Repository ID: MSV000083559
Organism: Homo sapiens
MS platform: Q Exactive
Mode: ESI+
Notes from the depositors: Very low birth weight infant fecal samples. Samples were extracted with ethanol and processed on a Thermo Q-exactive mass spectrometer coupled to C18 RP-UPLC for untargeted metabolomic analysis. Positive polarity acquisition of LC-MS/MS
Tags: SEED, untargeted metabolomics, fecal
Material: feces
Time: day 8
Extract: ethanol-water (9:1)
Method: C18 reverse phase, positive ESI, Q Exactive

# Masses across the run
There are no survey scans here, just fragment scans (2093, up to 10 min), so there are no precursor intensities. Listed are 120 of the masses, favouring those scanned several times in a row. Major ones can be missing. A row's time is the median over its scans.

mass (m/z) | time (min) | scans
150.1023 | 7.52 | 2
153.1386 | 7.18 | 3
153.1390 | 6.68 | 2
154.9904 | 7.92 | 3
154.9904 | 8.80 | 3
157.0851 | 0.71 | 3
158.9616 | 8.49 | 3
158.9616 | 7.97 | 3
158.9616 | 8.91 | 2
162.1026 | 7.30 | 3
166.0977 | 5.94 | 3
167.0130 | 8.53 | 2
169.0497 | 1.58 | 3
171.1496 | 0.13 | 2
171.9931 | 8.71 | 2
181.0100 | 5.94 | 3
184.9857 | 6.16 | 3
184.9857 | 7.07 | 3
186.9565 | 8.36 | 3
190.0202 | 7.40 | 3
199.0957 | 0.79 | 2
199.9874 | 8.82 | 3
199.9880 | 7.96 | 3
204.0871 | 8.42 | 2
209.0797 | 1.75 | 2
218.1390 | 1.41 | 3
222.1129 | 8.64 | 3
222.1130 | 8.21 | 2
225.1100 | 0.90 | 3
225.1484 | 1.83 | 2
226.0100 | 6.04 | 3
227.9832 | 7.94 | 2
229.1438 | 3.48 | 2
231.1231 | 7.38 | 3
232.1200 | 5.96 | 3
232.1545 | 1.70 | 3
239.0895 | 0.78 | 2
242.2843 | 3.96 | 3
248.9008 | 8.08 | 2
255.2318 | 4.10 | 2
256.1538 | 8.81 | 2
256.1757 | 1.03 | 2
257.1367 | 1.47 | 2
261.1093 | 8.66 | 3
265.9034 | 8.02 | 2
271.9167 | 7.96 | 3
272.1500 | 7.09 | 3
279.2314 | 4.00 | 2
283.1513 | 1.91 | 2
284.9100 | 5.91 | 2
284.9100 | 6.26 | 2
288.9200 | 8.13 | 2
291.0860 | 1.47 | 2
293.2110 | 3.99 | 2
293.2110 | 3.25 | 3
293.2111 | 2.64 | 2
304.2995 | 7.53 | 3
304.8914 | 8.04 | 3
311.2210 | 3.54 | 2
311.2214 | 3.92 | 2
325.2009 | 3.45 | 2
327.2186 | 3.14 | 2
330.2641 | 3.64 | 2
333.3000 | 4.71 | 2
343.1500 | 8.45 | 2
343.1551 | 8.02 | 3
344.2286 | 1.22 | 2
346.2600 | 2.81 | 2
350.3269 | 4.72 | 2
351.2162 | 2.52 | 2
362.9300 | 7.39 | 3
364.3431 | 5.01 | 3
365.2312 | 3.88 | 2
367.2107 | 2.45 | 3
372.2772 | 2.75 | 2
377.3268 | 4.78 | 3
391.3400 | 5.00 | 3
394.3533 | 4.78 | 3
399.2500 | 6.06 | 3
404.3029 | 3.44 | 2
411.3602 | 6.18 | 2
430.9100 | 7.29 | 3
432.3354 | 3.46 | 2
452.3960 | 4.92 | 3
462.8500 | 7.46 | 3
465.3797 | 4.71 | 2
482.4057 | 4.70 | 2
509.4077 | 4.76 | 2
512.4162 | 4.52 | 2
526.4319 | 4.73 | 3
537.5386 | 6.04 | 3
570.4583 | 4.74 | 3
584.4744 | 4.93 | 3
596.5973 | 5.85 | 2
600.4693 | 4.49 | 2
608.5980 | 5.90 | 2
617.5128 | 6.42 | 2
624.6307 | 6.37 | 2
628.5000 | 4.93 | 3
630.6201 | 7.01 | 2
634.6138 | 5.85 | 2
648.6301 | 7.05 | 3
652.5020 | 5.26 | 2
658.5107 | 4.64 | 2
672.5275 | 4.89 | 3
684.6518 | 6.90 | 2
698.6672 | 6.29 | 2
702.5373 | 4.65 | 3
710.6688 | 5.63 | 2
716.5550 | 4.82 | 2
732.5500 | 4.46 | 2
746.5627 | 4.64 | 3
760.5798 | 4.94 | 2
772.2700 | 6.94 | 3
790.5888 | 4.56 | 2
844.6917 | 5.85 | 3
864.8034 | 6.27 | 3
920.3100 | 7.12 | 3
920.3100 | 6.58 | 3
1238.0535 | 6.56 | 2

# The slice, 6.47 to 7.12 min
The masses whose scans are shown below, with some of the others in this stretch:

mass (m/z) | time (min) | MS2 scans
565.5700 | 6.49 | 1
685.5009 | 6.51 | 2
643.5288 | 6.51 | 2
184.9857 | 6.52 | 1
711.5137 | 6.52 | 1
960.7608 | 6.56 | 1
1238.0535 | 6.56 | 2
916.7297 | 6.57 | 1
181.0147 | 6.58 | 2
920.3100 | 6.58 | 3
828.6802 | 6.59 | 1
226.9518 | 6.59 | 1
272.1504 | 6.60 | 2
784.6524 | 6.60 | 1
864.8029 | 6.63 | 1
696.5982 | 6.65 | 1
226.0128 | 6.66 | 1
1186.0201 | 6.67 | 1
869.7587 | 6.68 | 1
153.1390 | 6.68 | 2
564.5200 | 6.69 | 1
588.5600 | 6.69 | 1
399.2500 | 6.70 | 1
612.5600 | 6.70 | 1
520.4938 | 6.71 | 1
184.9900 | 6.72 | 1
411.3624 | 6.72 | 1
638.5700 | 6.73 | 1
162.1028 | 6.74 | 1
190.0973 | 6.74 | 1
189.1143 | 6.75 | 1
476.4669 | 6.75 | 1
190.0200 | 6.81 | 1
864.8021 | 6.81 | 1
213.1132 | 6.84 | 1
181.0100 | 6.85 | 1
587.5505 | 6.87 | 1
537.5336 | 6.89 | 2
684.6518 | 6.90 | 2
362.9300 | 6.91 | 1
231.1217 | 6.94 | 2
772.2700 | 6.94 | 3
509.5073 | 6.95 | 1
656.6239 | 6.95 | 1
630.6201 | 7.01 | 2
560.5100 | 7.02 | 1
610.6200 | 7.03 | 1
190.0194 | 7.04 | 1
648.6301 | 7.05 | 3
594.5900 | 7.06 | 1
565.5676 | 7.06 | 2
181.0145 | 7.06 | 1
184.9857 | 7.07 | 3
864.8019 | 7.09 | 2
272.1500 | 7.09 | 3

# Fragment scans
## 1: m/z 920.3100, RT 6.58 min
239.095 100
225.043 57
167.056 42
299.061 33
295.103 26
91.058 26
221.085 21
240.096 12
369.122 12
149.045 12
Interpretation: Reads as siloxane background ion. (p = 0.95)

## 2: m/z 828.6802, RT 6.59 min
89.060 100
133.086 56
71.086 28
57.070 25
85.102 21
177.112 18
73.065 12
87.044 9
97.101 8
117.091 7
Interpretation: Ion formula probably C44H94NO12+. (p = 0.69).
Candidates for C44H90O12 [M+NH4]+, with the chance of each: CCCCCCCCCCCCCCCCCCCCCCOCCOCCOCCOCCOCCOCCOCCOCCOCCOCCOCCO (in silico), p=0.17; none of these, p=0.83
Peak assignments: 57.070 C4H9+; 71.086 C5H11+; 73.065 C4H9O+; 85.102 C6H13+; 87.044 C4H7O2+; 97.101 C7H13+; 117.091 C6H13O2+

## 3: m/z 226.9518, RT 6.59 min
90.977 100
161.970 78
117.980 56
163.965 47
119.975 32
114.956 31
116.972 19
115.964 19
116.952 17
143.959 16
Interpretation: Reads as salt cluster ion. (p = 0.80)

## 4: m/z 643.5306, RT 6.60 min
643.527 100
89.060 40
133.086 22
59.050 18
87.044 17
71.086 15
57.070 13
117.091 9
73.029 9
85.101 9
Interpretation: Ion formula probably C39H72NaO5+.
Peak assignments: 57.070 C4H9+; 59.050 C3H7O+; 71.086 C5H11+; 73.029 C3H5O2+; 85.101 C6H13+; 87.044 C4H7O2+; 117.091 C6H13O2+; 643.527 C39H72NaO5+ precursor

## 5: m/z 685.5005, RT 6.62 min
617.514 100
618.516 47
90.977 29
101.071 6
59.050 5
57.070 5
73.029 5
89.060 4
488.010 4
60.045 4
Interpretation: Small ions: 101.071 C4H9N2O+, 73.029 C3H5O2+, 59.050 C3H7O+, 57.070 C4H9+.

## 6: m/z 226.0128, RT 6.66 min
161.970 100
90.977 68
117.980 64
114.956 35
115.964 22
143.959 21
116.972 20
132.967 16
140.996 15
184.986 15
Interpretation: Reads as inorganic or metal-containing ion. (p = 0.80)

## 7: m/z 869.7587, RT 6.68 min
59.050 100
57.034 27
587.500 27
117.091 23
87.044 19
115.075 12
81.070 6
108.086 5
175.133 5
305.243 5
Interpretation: Ion formula probably C54H102NaO6+.
Peak assignments: 57.034 C3H5O+; 59.050 C3H7O+; 81.070 C6H9+; 87.044 C4H7O2+; 115.075 C6H11O2+; 117.091 C6H13O2+; 175.133 C9H19O3+; 587.500 C36H68NaO4+

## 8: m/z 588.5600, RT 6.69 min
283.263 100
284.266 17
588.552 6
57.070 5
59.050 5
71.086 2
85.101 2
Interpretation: Ion formula probably C35H74NO5+. A better scan would help confirm this. (p = 0.67).
Candidates for C35H70O5 [M+NH4]+, with the chance of each: 2-[2-(2-tridecoxyethoxy)ethoxy]ethyl hexadecanoate, CCCCCCCCCCCCCCCC(=O)OCCOCCOCCOCCCCCCCCCCCCC, p=0.32; none of these, p=0.68
Peak assignments: 57.070 C4H9+; 59.050 C3H7O+; 283.263 C18H35O2+; 588.552 C35H74NO5+ precursor

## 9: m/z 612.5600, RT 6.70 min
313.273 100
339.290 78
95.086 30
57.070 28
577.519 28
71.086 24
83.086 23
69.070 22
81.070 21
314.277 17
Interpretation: Likely formula C37H70O5 ([M+NH4]+, ion C37H74NO5+). (p = 0.99).
Peak assignments: 57.070 C4H9+; 69.070 C5H9+; 71.086 C5H11+; 81.070 C6H9+; 83.086 C6H11+; 95.086 C7H11+; 313.273 C19H37O3+; 339.290 C21H39O3+; 577.519 C37H69O4+ (H2O + NH3 lost)

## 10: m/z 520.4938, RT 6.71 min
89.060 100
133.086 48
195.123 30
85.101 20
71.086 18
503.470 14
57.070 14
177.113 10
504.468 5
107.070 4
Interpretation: [M+NH4]+ of C30H62O5; a weak lead is 2-[2-[2-(2-docosoxyethoxy)ethoxy]ethoxy]ethanol, CCCCCCCCCCCCCCCCCCCCCCOCCOCCOCCOCCO or something close to it. (p = 0.57).
Peak assignments: 57.070 C4H9+; 71.086 C5H11+; 85.101 C6H13+; 107.070 C4H11O3+; 195.123 C8H19O5+; 503.470 C30H63O5+ (NH3 lost)

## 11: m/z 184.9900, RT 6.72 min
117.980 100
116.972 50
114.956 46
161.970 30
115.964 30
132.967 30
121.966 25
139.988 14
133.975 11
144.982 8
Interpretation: Reads as inorganic or metal-containing ion. (p = 0.80)

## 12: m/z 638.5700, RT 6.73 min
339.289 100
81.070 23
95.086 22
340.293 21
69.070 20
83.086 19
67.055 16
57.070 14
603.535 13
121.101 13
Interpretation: The fragments point to diacylglycerol: DG 18:1_18:1, C39H72O5, [M+NH4]+. Chain lengths come from the fragments; sn-positions and double-bond positions are open.
Peak assignments: 57.070 C4H9+; 67.055 C5H7+; 69.070 C5H9+; 81.070 C6H9+; 83.086 C6H11+; 95.086 C7H11+; 121.101 C9H13+; 339.289 C21H39O3+; 603.535 C39H71O4+ (H2O + NH3 lost)

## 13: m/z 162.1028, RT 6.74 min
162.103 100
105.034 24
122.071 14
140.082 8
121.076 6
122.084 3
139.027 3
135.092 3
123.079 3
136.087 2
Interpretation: Likely formula C9H11N3 ([M+H]+, ion C9H12N3+).

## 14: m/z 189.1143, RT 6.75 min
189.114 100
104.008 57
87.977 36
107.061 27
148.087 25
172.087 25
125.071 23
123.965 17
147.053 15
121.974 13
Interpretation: Ion formula probably C10H13N4+.

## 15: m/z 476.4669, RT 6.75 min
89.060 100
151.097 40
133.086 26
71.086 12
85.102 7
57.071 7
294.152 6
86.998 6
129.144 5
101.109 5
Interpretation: [M+NH4]+ of C28H58O4; a weak lead is 2-[2-(2-docosoxyethoxy)ethoxy]ethanol, CCCCCCCCCCCCCCCCCCCCCCOCCOCCOCCO or something close to it. (p = 0.66). Likely class: Organooxygen compounds.
Peak assignments: 57.071 C4H9+; 71.086 C5H11+; 85.102 C6H13+; 151.097 C6H15O4+

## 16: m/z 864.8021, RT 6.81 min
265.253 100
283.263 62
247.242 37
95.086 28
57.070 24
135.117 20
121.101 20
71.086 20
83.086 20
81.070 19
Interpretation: Ion formula probably C54H106NO6+.
Peak assignments: 57.070 C4H9+; 71.086 C5H11+; 81.070 C6H9+; 83.086 C6H11+; 95.086 C7H11+; 121.101 C9H13+; 135.117 C10H15+; 247.242 C18H31+; 265.253 C18H33O+; 283.263 C18H35O2+

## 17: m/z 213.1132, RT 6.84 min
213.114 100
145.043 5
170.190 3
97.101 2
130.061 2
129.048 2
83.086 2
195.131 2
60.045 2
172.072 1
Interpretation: Ion formula probably C12H13N4+. This ion alone may not settle the call.

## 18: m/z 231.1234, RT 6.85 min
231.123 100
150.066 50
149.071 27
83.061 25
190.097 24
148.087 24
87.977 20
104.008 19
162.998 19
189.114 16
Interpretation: Composition C12H15N4O+; not identified further. A better scan would help confirm this. (p = 0.95).
Peak assignments: 83.061 C4H7N2+; 148.087 C8H10N3+ (C4H5NO lost); 149.071 C8H9N2O+ (C4H6N2 lost); 150.066 C7H8N3O+ (C5H7N lost); 189.114 C10H13N4+ (C2H2O lost); 190.097 C10H12N3O+ (C2H3N lost); 231.123 C12H15N4O+ precursor

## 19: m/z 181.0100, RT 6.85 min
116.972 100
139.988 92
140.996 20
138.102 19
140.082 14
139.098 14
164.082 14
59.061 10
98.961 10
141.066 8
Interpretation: Unknown.

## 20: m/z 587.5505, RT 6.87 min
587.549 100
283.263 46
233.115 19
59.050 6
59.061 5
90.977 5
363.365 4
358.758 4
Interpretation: Reads as inorganic or metal-containing ion. A better scan would help confirm this. (p = 0.78)

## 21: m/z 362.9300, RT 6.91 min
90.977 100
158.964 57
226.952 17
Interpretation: Reads as salt cluster ion. (p = 0.97)

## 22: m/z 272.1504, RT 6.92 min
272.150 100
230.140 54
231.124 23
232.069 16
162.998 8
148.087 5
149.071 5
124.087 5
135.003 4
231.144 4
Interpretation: Ion formula probably C14H18N5O+. This ion alone may not settle the call. (p = 0.87).
Peak assignments: 124.087 C6H10N3+; 148.087 C8H10N3+; 149.071 C8H9N2O+; 230.140 C12H16N5+ (C2H2O lost); 231.124 C12H15N4O+ (C2H3N lost); 272.150 C14H18N5O+ precursor

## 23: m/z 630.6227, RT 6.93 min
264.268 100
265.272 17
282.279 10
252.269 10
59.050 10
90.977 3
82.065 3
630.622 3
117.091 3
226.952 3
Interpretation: A weak lead: Cer 42:2;O2, C42H81NO3, [M+H-H2O]+. (p = 0.66).
Peak assignments: 59.050 C3H7O+; 252.269 C17H34N+; 264.268 C18H34N+; 282.279 C18H36NO+; 630.622 C42H80NO2+ precursor

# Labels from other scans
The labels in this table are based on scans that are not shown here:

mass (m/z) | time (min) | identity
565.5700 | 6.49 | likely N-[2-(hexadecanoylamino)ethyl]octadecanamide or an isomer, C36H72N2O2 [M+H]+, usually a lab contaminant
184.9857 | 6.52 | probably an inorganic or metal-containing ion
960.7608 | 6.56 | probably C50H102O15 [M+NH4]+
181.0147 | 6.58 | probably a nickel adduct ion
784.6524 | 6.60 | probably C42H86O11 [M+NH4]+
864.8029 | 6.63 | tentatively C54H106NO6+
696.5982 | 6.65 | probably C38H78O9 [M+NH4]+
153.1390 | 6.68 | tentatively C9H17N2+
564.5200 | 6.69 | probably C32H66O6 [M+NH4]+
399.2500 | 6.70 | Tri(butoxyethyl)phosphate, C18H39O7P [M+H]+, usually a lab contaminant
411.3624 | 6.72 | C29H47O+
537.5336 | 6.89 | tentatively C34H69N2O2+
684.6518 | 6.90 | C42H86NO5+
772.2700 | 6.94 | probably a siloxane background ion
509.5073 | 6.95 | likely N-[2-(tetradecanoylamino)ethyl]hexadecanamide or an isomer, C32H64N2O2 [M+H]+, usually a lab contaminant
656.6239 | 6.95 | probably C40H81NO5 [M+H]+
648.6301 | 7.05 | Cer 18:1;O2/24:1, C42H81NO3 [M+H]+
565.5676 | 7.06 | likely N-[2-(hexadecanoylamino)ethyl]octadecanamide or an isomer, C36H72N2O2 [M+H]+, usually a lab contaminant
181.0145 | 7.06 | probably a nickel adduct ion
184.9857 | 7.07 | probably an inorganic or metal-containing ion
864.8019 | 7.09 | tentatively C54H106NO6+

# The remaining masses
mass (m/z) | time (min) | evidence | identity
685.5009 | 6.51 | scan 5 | not assigned
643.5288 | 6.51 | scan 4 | tentatively C39H72NaO5+
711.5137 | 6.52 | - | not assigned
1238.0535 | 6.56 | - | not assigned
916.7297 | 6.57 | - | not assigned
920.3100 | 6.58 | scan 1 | probably a siloxane background ion
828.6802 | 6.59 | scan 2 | tentatively C44H94NO12+
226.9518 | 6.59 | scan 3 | probably a salt cluster ion
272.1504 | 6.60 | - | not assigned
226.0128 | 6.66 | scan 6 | probably an inorganic or metal-containing ion
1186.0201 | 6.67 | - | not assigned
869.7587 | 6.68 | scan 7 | tentatively C54H102NaO6+
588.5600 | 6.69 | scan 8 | tentatively C35H74NO5+
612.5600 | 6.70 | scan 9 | probably C37H70O5 [M+NH4]+
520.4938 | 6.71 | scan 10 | tentatively 2-[2-[2-(2-docosoxyethoxy)ethoxy]ethoxy]ethanol or an isomer, C30H62O5 [M+NH4]+, usually a lab contaminant
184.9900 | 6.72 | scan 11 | probably an inorganic or metal-containing ion
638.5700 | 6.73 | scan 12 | DG 18:1_18:1, C39H72O5 [M+NH4]+
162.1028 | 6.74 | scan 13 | probably C9H11N3 [M+H]+
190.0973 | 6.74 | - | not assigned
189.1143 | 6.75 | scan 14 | tentatively C10H13N4+
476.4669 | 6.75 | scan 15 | tentatively 2-[2-(2-docosoxyethoxy)ethoxy]ethanol or an isomer, C28H58O4 [M+NH4]+, usually a lab contaminant
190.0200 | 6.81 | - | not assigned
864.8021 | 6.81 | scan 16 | tentatively C54H106NO6+
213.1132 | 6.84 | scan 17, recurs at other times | tentatively C12H13N4+ (perhaps background, or a peak's tail)
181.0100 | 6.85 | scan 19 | not assigned
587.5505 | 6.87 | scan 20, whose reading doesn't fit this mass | not assigned
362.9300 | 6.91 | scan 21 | probably a salt cluster ion
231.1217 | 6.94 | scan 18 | probably C12H15N4O+
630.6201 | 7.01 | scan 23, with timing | probably [M+H-H2O]+ of the molecule that gives 648.6301 (Cer 18:1;O2/24:1)
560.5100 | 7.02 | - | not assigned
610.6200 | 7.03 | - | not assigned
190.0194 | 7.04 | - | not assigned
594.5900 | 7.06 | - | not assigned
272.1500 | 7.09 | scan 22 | tentatively C14H18N5O+

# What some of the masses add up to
- At 7.05 min, 2 masses probably come from one molecule, Cer 18:1;O2/24:1 (C42H81NO3): 648.6301 [M+H]+ and 630.6201 [M+H-H2O]+.